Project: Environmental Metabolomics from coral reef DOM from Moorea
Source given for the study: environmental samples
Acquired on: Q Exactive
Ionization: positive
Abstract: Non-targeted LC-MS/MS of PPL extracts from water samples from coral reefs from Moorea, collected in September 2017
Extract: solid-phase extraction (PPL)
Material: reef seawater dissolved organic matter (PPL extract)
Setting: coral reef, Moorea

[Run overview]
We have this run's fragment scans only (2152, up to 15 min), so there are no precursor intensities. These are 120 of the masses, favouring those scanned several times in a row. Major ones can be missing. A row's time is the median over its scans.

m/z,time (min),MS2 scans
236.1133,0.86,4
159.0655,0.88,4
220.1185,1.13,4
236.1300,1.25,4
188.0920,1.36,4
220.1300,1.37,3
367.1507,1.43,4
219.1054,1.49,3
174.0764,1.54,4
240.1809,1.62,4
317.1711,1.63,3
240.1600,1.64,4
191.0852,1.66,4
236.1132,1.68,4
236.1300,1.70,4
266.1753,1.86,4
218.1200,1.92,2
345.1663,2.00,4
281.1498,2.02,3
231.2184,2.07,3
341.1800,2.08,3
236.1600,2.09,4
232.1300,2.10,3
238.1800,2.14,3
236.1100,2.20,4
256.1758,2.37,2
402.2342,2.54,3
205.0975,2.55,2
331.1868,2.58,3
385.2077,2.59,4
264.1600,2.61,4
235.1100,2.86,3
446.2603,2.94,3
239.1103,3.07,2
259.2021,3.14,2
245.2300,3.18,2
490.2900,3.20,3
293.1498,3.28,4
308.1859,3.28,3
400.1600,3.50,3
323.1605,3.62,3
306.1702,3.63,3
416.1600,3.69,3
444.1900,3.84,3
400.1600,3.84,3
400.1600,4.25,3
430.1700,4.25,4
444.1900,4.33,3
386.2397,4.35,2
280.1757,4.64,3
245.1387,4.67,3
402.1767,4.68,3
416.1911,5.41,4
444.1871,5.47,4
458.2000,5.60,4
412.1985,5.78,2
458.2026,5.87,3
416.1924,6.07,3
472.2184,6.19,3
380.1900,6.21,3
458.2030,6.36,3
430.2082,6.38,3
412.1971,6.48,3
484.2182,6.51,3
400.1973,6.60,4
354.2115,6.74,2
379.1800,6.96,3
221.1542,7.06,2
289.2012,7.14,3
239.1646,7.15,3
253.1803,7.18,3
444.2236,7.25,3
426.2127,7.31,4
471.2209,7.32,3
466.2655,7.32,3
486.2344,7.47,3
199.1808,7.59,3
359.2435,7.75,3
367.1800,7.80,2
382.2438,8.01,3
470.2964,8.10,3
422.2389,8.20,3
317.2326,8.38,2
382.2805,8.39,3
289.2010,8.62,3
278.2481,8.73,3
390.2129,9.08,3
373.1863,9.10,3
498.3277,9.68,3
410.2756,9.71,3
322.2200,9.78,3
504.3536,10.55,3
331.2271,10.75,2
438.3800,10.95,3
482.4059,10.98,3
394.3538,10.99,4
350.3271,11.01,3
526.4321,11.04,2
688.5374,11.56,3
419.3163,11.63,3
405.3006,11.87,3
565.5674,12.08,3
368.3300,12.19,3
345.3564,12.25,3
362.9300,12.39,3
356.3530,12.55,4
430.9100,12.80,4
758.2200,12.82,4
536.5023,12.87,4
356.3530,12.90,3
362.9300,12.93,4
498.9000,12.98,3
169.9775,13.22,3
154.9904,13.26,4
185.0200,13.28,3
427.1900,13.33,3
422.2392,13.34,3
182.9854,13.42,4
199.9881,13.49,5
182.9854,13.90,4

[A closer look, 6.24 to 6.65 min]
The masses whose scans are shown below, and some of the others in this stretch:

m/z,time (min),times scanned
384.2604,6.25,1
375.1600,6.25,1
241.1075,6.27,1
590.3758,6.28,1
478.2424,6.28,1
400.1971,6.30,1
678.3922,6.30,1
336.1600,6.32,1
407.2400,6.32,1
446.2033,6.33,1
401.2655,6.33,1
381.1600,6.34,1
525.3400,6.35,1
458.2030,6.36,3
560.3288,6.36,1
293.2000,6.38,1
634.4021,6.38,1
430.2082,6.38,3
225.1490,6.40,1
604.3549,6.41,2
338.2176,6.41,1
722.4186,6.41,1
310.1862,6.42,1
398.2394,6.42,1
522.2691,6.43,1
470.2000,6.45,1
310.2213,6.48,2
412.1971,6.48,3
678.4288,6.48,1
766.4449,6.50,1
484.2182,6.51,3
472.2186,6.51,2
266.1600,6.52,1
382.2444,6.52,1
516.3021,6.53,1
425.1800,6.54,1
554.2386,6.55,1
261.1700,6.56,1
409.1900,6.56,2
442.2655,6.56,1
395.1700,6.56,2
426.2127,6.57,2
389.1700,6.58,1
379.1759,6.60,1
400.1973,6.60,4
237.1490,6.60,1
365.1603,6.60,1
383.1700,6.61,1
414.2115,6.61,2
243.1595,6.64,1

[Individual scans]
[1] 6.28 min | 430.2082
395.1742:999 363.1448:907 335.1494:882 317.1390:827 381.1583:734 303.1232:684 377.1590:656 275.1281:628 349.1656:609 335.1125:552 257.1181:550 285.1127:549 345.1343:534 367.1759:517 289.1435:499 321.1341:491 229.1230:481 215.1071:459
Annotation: C20H32NO9+; most likely C20H28O9 as [M+NH4]+. No structure assigned.
Assigned peaks: m/z 215.1071 C14H15O2+; m/z 229.1230 C15H17O2+; m/z 285.1127 C17H17O4+; m/z 289.1435 C17H21O4+; m/z 303.1232 C17H19O5+; m/z 317.1390 C18H21O5+; m/z 321.1341 C17H21O6+; m/z 335.1125 C17H19O7+; m/z 335.1494 C18H23O6+; m/z 345.1343 C19H21O6+; m/z 349.1656 C19H25O6+; m/z 363.1448 C19H23O7+; m/z 367.1759 C19H27O7+ loss of CH5NO2; m/z 377.1590 C20H25O7+ loss of 2 H2O + NH3

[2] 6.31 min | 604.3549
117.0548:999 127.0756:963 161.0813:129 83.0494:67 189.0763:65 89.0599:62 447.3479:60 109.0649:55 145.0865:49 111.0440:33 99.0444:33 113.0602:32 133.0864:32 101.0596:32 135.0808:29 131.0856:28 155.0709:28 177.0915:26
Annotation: C26H54NO14+; most likely C26H50O14 as [M+NH4]+. No structure assigned. A better scan would help confirm this.
Assigned peaks: m/z 83.0494 C5H7O+; m/z 89.0599 C4H9O2+; m/z 109.0649 C7H9O+; m/z 117.0548 C5H9O3+; m/z 127.0756 C7H11O2+; m/z 145.0865 C7H13O3+; m/z 161.0813 C7H13O4+; m/z 189.0763 C8H13O5+
Candidates for C26H50O14 [M+NH4]+, with the chance of each: COC(=O)CCOCCOCCOCCOCCOCCOCCOCCOCCOCCOCCC(=O)OC (0.11); CCOC(=O)CCOCCOCCOCCOCCOCCOCCOCCOCCOCCOCC(=O)OC (0.08); COC(=O)COCCOCCOCCOCCOCCOCCOCCOCCOCCOCCOCC1CO1 (in silico) (0.03); not listed (0.78)

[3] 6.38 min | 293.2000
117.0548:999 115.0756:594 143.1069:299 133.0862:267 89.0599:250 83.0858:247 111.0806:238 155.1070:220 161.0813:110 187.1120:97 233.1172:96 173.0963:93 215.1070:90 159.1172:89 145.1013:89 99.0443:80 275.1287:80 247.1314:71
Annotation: Small ions: 159.1172 C12H15+, 145.1013 C11H13+, 143.1069 C8H15O2+, 115.0756 C6H11O2+, 89.0599 C4H9O2+, 83.0858 C6H11+. Often a marker: 89.0599 (polyethylene glycol unit); isomers are possible.

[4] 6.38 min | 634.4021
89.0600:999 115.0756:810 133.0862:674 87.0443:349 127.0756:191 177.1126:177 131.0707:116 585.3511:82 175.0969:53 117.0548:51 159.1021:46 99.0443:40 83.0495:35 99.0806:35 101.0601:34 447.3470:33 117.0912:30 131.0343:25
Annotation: C28H60NO14+; most likely C28H56O14 as [M+NH4]+. No structure assigned.
Assigned peaks: m/z 87.0443 C4H7O2+; m/z 89.0600 C4H9O2+; m/z 99.0443 C5H7O2+; m/z 115.0756 C6H11O2+; m/z 117.0548 C5H9O3+; m/z 127.0756 C7H11O2+; m/z 131.0707 C6H11O3+; m/z 133.0862 C6H13O3+; m/z 159.1021 C8H15O3+; m/z 175.0969 C8H15O4+; m/z 177.1126 C8H17O4+

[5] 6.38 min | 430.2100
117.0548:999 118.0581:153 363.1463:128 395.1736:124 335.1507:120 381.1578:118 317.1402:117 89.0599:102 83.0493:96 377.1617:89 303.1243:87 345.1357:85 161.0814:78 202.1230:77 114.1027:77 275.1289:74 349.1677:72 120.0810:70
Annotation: C20H32NO9+; most likely C20H28O9 as [M+NH4]+. No structure assigned.
Assigned peaks: m/z 83.0493 C5H7O+; m/z 89.0599 C4H9O2+; m/z 117.0548 C5H9O3+; m/z 161.0814 C7H13O4+; m/z 202.1230 C13H16NO+

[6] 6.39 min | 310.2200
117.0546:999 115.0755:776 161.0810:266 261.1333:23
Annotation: Unknown.

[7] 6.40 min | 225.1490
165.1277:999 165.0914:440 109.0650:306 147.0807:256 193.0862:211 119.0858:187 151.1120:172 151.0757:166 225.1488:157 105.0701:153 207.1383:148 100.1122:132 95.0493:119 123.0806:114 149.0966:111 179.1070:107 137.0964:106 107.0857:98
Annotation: The ion is C13H21O3+.
Assigned peaks: m/z 95.0493 C6H7O+; m/z 105.0701 C8H9+; m/z 107.0857 C8H11+; m/z 109.0650 C7H9O+; m/z 119.0858 C9H11+; m/z 123.0806 C8H11O+; m/z 137.0964 C9H13O+ loss of C4H8O2; m/z 147.0807 C10H11O+; m/z 149.0966 C10H13O+ loss of C3H8O2; m/z 151.0757 C9H11O2+ loss of C4H10O; m/z 151.1120 C10H15O+ loss of C3H6O2; m/z 165.0914 C10H13O2+ loss of C3H8O; m/z 165.1277 C11H17O+ loss of C2H4O2; m/z 179.1070 C11H15O2+ loss of C2H6O; m/z 207.1383 C13H19O2+ loss of H2O; m/z 225.1488 C13H21O3+ precursor

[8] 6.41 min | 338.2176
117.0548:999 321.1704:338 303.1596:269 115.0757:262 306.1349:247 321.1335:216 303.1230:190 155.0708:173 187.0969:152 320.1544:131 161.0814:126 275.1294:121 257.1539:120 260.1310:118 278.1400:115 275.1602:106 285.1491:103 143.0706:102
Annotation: Best ion formula, uncertain: C15H32NO7+. The call may need more than this one scan.

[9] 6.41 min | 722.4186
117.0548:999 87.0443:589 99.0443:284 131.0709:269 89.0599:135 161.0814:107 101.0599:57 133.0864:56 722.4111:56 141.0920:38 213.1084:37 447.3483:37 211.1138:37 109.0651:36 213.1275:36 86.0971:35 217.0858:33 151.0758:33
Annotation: Tentatively COC(=O)CCOCCOCCOCCOCCOCCOCCOCCOCCOCCOCCOCCOCCOCC(=O)OC or a related isomer (C31H60O17, [M+NH4]+). Class: Carboxylic acids and derivatives.
Assigned peaks: m/z 87.0443 C4H7O2+; m/z 89.0599 C4H9O2+; m/z 99.0443 C5H7O2+; m/z 101.0599 C5H9O2+; m/z 117.0548 C5H9O3+; m/z 131.0709 C6H11O3+; m/z 133.0864 C6H13O3+; m/z 161.0814 C7H13O4+; m/z 722.4111 C31H64NO17+ precursor
Candidates for C31H60O17 [M+NH4]+, with the chance of each: COC(=O)CCOCCOCCOCCOCCOCCOCCOCCOCCOCCOCCOCCOCCOCC(=O)OC (0.28); COC(=O)CCOCCOCCOCCOCCOCCOCCOCCOCCOCCOCCOCCOCCOCCC(=O)O (0.22); not listed (0.50)

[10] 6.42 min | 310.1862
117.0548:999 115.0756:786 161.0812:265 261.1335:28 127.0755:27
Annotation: Best ion formula, uncertain: C13H28NO7+.
Assigned peaks: m/z 115.0756 C6H11O2+; m/z 117.0548 C5H9O3+; m/z 161.0812 C7H13O4+

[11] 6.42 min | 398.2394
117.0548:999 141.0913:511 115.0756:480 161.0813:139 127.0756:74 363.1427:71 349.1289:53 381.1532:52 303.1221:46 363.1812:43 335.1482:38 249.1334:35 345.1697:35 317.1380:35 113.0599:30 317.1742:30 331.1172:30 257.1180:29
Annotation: C17H36NO9+; most likely C17H32O9 as [M+NH4]+. No structure assigned. Class: Carboxylic acids and derivatives.
Assigned peaks: m/z 115.0756 C6H11O2+; m/z 117.0548 C5H9O3+; m/z 127.0756 C7H11O2+; m/z 141.0913 C8H13O2+; m/z 161.0813 C7H13O4+

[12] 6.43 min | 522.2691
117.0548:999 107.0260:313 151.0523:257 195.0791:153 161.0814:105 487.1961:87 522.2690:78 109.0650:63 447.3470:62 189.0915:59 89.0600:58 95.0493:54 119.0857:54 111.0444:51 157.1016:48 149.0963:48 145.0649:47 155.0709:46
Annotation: Small ions: 161.0814 C7H13O4+, 119.0857 C9H11+, 117.0548 C5H9O3+, 111.0444 C6H7O2+, 109.0650 C7H9O+, 95.0493 C6H7O+, 89.0600 C4H9O2+.

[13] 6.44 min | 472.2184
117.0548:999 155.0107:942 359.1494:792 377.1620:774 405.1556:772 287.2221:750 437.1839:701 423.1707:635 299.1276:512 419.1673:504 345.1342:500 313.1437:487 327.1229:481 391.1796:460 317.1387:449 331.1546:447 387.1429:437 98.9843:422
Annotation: The ion is C22H34NO10+.
Assigned peaks: m/z 117.0548 C5H9O3+; m/z 287.2221 C16H31O4+; m/z 313.1437 C19H21O4+; m/z 327.1229 C19H19O5+; m/z 331.1546 C19H23O5+; m/z 345.1342 C19H21O6+; m/z 359.1494 C20H23O6+; m/z 405.1556 C21H25O8+

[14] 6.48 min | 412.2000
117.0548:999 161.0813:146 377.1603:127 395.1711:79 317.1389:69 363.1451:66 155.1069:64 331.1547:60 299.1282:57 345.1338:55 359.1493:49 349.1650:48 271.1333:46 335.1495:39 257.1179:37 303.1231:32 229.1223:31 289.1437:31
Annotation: Small ions: 161.0813 C7H13O4+, 155.1069 C9H15O2+, 117.0548 C5H9O3+. Ranked ion formulas (unconfirmed): C20H31ClN3O4+ 0.12.

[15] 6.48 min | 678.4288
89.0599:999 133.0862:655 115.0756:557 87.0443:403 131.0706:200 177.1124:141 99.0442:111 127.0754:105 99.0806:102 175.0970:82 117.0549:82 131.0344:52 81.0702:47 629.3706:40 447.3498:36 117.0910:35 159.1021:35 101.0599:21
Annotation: C30H64NO15+; most likely C30H60O15 as [M+NH4]+. No structure assigned.
Assigned peaks: m/z 81.0702 C6H9+; m/z 87.0443 C4H7O2+; m/z 89.0599 C4H9O2+; m/z 99.0442 C5H7O2+; m/z 99.0806 C6H11O+; m/z 115.0756 C6H11O2+; m/z 117.0549 C5H9O3+; m/z 127.0754 C7H11O2+; m/z 131.0344 C5H7O4+; m/z 131.0706 C6H11O3+; m/z 133.0862 C6H13O3+; m/z 175.0970 C8H15O4+; m/z 177.1124 C8H17O4+

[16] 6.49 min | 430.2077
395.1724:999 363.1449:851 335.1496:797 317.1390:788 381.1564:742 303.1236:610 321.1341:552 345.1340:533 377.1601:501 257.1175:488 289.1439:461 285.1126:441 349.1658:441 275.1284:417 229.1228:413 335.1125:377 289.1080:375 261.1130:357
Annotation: The ion is C20H32NO9+.
Assigned peaks: m/z 229.1228 C15H17O2+; m/z 285.1126 C17H17O4+; m/z 289.1439 C17H21O4+; m/z 303.1236 C17H19O5+; m/z 317.1390 C18H21O5+; m/z 321.1341 C17H21O6+; m/z 335.1125 C17H19O7+; m/z 335.1496 C18H23O6+; m/z 345.1340 C19H21O6+; m/z 349.1658 C19H25O6+; m/z 363.1449 C19H23O7+; m/z 377.1601 C20H25O7+ loss of 2 H2O + NH3

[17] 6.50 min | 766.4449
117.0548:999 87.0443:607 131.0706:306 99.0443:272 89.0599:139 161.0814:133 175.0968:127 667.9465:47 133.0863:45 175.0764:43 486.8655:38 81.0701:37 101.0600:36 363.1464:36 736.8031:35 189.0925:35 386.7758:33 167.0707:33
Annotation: Small ions: 161.0814 C7H13O4+, 131.0706 C6H11O3+, 117.0548 C5H9O3+, 99.0443 C5H7O2+, 89.0599 C4H9O2+, 87.0443 C4H7O2+.

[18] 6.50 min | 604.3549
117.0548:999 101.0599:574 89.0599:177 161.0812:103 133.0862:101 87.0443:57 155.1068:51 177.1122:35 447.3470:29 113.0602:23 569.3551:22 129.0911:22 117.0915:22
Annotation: C26H54NO14+; most likely C26H50O14 as [M+NH4]+. No structure assigned.
Assigned peaks: m/z 87.0443 C4H7O2+; m/z 89.0599 C4H9O2+; m/z 101.0599 C5H9O2+; m/z 117.0548 C5H9O3+; m/z 133.0862 C6H13O3+; m/z 155.1068 C9H15O2+; m/z 161.0812 C7H13O4+
Candidates for C26H50O14 [M+NH4]+, with the chance of each: COC(=O)CCOCCOCCOCCOCCOCCOCCOCCOCCOCCOCCC(=O)OC (0.12); CCOC(=O)CCOCCOCCOCCOCCOCCOCCOCCOCCOCCOCC(=O)OC (0.09); COC(=O)COCCOCCOCCOCCOCCOCCOCCOCCOCCOCCOCC1CO1 (in silico) (0.03); not listed (0.76)

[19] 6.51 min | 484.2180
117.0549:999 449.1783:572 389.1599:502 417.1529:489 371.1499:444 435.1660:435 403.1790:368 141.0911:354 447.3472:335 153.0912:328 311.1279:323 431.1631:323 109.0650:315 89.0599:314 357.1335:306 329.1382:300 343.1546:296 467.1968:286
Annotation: C23H34NO10+; most likely C23H30O10 as [M+NH4]+. No structure assigned.
Assigned peaks: m/z 89.0599 C4H9O2+; m/z 109.0650 C7H9O+; m/z 117.0549 C5H9O3+; m/z 141.0911 C8H13O2+; m/z 153.0912 C9H13O2+; m/z 343.1546 C20H23O5+; m/z 357.1335 C20H21O6+; m/z 371.1499 C21H23O6+; m/z 389.1599 C21H25O7+; m/z 435.1660 C22H27O9+

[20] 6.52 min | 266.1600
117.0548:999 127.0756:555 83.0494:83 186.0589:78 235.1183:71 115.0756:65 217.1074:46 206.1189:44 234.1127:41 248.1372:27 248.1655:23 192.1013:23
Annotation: Best ion formula, uncertain: C11H24NO6+.
Assigned peaks: m/z 83.0494 C5H7O+; m/z 115.0756 C6H11O2+; m/z 117.0548 C5H9O3+; m/z 127.0756 C7H11O2+; m/z 217.1074 C10H17O5+; m/z 235.1183 C10H19O6+ loss of CH5N

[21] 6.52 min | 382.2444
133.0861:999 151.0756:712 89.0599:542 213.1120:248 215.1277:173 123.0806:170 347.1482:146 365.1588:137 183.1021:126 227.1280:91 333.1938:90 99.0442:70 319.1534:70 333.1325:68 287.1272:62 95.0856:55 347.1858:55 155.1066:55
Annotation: Best ion formula, uncertain: C17H36NO8+. Another ion of the same compound would help confirm this.
Assigned peaks: m/z 89.0599 C4H9O2+; m/z 95.0856 C7H11+; m/z 99.0442 C5H7O2+; m/z 123.0806 C8H11O+; m/z 133.0861 C6H13O3+; m/z 151.0756 C9H11O2+; m/z 155.1066 C9H15O2+; m/z 183.1021 C10H15O3+

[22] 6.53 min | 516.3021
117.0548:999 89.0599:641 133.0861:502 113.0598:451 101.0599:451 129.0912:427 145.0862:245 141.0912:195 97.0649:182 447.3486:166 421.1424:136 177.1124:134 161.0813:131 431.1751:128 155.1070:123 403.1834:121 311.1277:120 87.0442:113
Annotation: Best ion formula, uncertain: C22H46NO12+. The call may need more than this one scan.
Assigned peaks: m/z 87.0442 C4H7O2+; m/z 89.0599 C4H9O2+; m/z 97.0649 C6H9O+; m/z 101.0599 C5H9O2+; m/z 113.0598 C6H9O2+; m/z 117.0548 C5H9O3+; m/z 129.0912 C7H13O2+; m/z 133.0861 C6H13O3+; m/z 141.0912 C8H13O2+; m/z 145.0862 C7H13O3+; m/z 155.1070 C9H15O2+; m/z 161.0813 C7H13O4+; m/z 177.1124 C8H17O4+

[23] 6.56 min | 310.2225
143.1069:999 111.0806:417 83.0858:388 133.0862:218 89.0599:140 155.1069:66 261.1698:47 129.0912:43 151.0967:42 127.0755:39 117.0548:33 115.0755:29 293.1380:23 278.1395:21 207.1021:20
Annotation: C14H32NO6+; most likely C14H28O6 as [M+NH4]+. No structure assigned.
Assigned peaks: m/z 83.0858 C6H11+; m/z 89.0599 C4H9O2+; m/z 111.0806 C7H11O+; m/z 129.0912 C7H13O2+; m/z 133.0862 C6H13O3+; m/z 143.1069 C8H15O2+; m/z 151.0967 C6H15O4+; m/z 155.1069 C9H15O2+; m/z 261.1698 C13H25O5+

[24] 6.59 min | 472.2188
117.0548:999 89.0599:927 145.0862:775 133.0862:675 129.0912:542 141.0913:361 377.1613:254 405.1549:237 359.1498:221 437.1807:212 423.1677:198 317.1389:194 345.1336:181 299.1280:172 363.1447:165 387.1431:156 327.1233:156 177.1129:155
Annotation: C22H34NO10+; most likely C22H30O10 as [M+NH4]+. No structure assigned.
Assigned peaks: m/z 89.0599 C4H9O2+; m/z 117.0548 C5H9O3+; m/z 129.0912 C7H13O2+; m/z 133.0862 C6H13O3+; m/z 141.0913 C8H13O2+; m/z 145.0862 C7H13O3+; m/z 177.1129 C8H17O4+; m/z 327.1233 C19H19O5+; m/z 345.1336 C19H21O6+; m/z 359.1498 C20H23O6+; m/z 363.1447 C19H23O7+; m/z 405.1549 C21H25O8+; m/z 437.1807 C22H29O9+ loss of H2O + NH3

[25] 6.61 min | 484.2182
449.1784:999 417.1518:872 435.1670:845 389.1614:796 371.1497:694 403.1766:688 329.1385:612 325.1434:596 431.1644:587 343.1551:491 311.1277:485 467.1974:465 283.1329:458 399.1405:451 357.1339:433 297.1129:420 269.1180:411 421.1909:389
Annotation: The ion is C23H34NO10+.
Assigned peaks: m/z 325.1434 C20H21O4+; m/z 343.1551 C20H23O5+; m/z 357.1339 C20H21O6+; m/z 371.1497 C21H23O6+; m/z 403.1766 C22H27O7+; m/z 435.1670 C22H27O9+

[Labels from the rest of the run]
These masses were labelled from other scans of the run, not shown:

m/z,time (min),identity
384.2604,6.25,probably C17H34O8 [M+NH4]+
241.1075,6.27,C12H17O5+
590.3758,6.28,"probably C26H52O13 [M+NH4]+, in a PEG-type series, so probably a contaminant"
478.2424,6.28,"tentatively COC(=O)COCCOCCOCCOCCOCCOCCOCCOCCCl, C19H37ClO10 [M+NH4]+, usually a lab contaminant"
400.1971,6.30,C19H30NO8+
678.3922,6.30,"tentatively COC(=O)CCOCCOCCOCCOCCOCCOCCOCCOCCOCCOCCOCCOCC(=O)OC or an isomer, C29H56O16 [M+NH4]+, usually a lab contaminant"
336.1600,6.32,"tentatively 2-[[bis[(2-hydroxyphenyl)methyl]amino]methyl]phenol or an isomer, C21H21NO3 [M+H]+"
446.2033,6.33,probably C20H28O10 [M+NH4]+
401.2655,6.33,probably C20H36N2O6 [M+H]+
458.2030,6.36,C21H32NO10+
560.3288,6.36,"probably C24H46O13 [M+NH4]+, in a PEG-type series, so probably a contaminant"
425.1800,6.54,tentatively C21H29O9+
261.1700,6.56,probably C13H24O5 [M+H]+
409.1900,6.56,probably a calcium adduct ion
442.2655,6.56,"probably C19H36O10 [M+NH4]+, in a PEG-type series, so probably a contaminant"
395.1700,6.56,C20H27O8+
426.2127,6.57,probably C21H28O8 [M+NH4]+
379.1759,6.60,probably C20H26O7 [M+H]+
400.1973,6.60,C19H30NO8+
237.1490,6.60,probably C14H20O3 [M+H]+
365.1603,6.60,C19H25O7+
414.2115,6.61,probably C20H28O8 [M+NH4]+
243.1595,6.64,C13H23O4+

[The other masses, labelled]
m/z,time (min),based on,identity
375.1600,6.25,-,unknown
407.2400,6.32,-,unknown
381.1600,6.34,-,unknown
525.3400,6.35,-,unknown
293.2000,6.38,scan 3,unknown
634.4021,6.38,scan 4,"probably C28H56O14 [M+NH4]+, in a PEG-type series, so probably a contaminant"
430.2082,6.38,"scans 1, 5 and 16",probably C20H28O9 [M+NH4]+
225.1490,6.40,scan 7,C13H21O3+
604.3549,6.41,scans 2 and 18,"probably C26H50O14 [M+NH4]+, in a PEG-type series, so probably a contaminant"
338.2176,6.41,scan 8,tentatively C15H32NO7+
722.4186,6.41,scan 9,"tentatively COC(=O)CCOCCOCCOCCOCCOCCOCCOCCOCCOCCOCCOCCOCCOCC(=O)OC or an isomer, C31H60O17 [M+NH4]+, usually a lab contaminant"
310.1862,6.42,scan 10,tentatively C13H28NO7+
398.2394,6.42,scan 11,"probably C17H32O9 [M+NH4]+, in a PEG-type series, so probably a contaminant"
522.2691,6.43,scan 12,unknown
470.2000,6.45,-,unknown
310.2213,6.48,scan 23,probably C14H28O6 [M+NH4]+
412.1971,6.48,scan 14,unknown
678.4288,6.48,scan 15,"probably C30H60O15 [M+NH4]+, in a PEG-type series, so probably a contaminant"
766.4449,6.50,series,"probably a PEG-type polymer or detergent, one of a series with steps of C2H4O"
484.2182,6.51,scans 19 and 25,probably C23H30O10 [M+NH4]+
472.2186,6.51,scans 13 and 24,probably C22H30O10 [M+NH4]+
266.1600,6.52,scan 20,tentatively C11H24NO6+
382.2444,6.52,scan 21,tentatively C17H36NO8+
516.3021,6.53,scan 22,"tentatively C22H46NO12+, in a PEG-type series, so probably a contaminant"
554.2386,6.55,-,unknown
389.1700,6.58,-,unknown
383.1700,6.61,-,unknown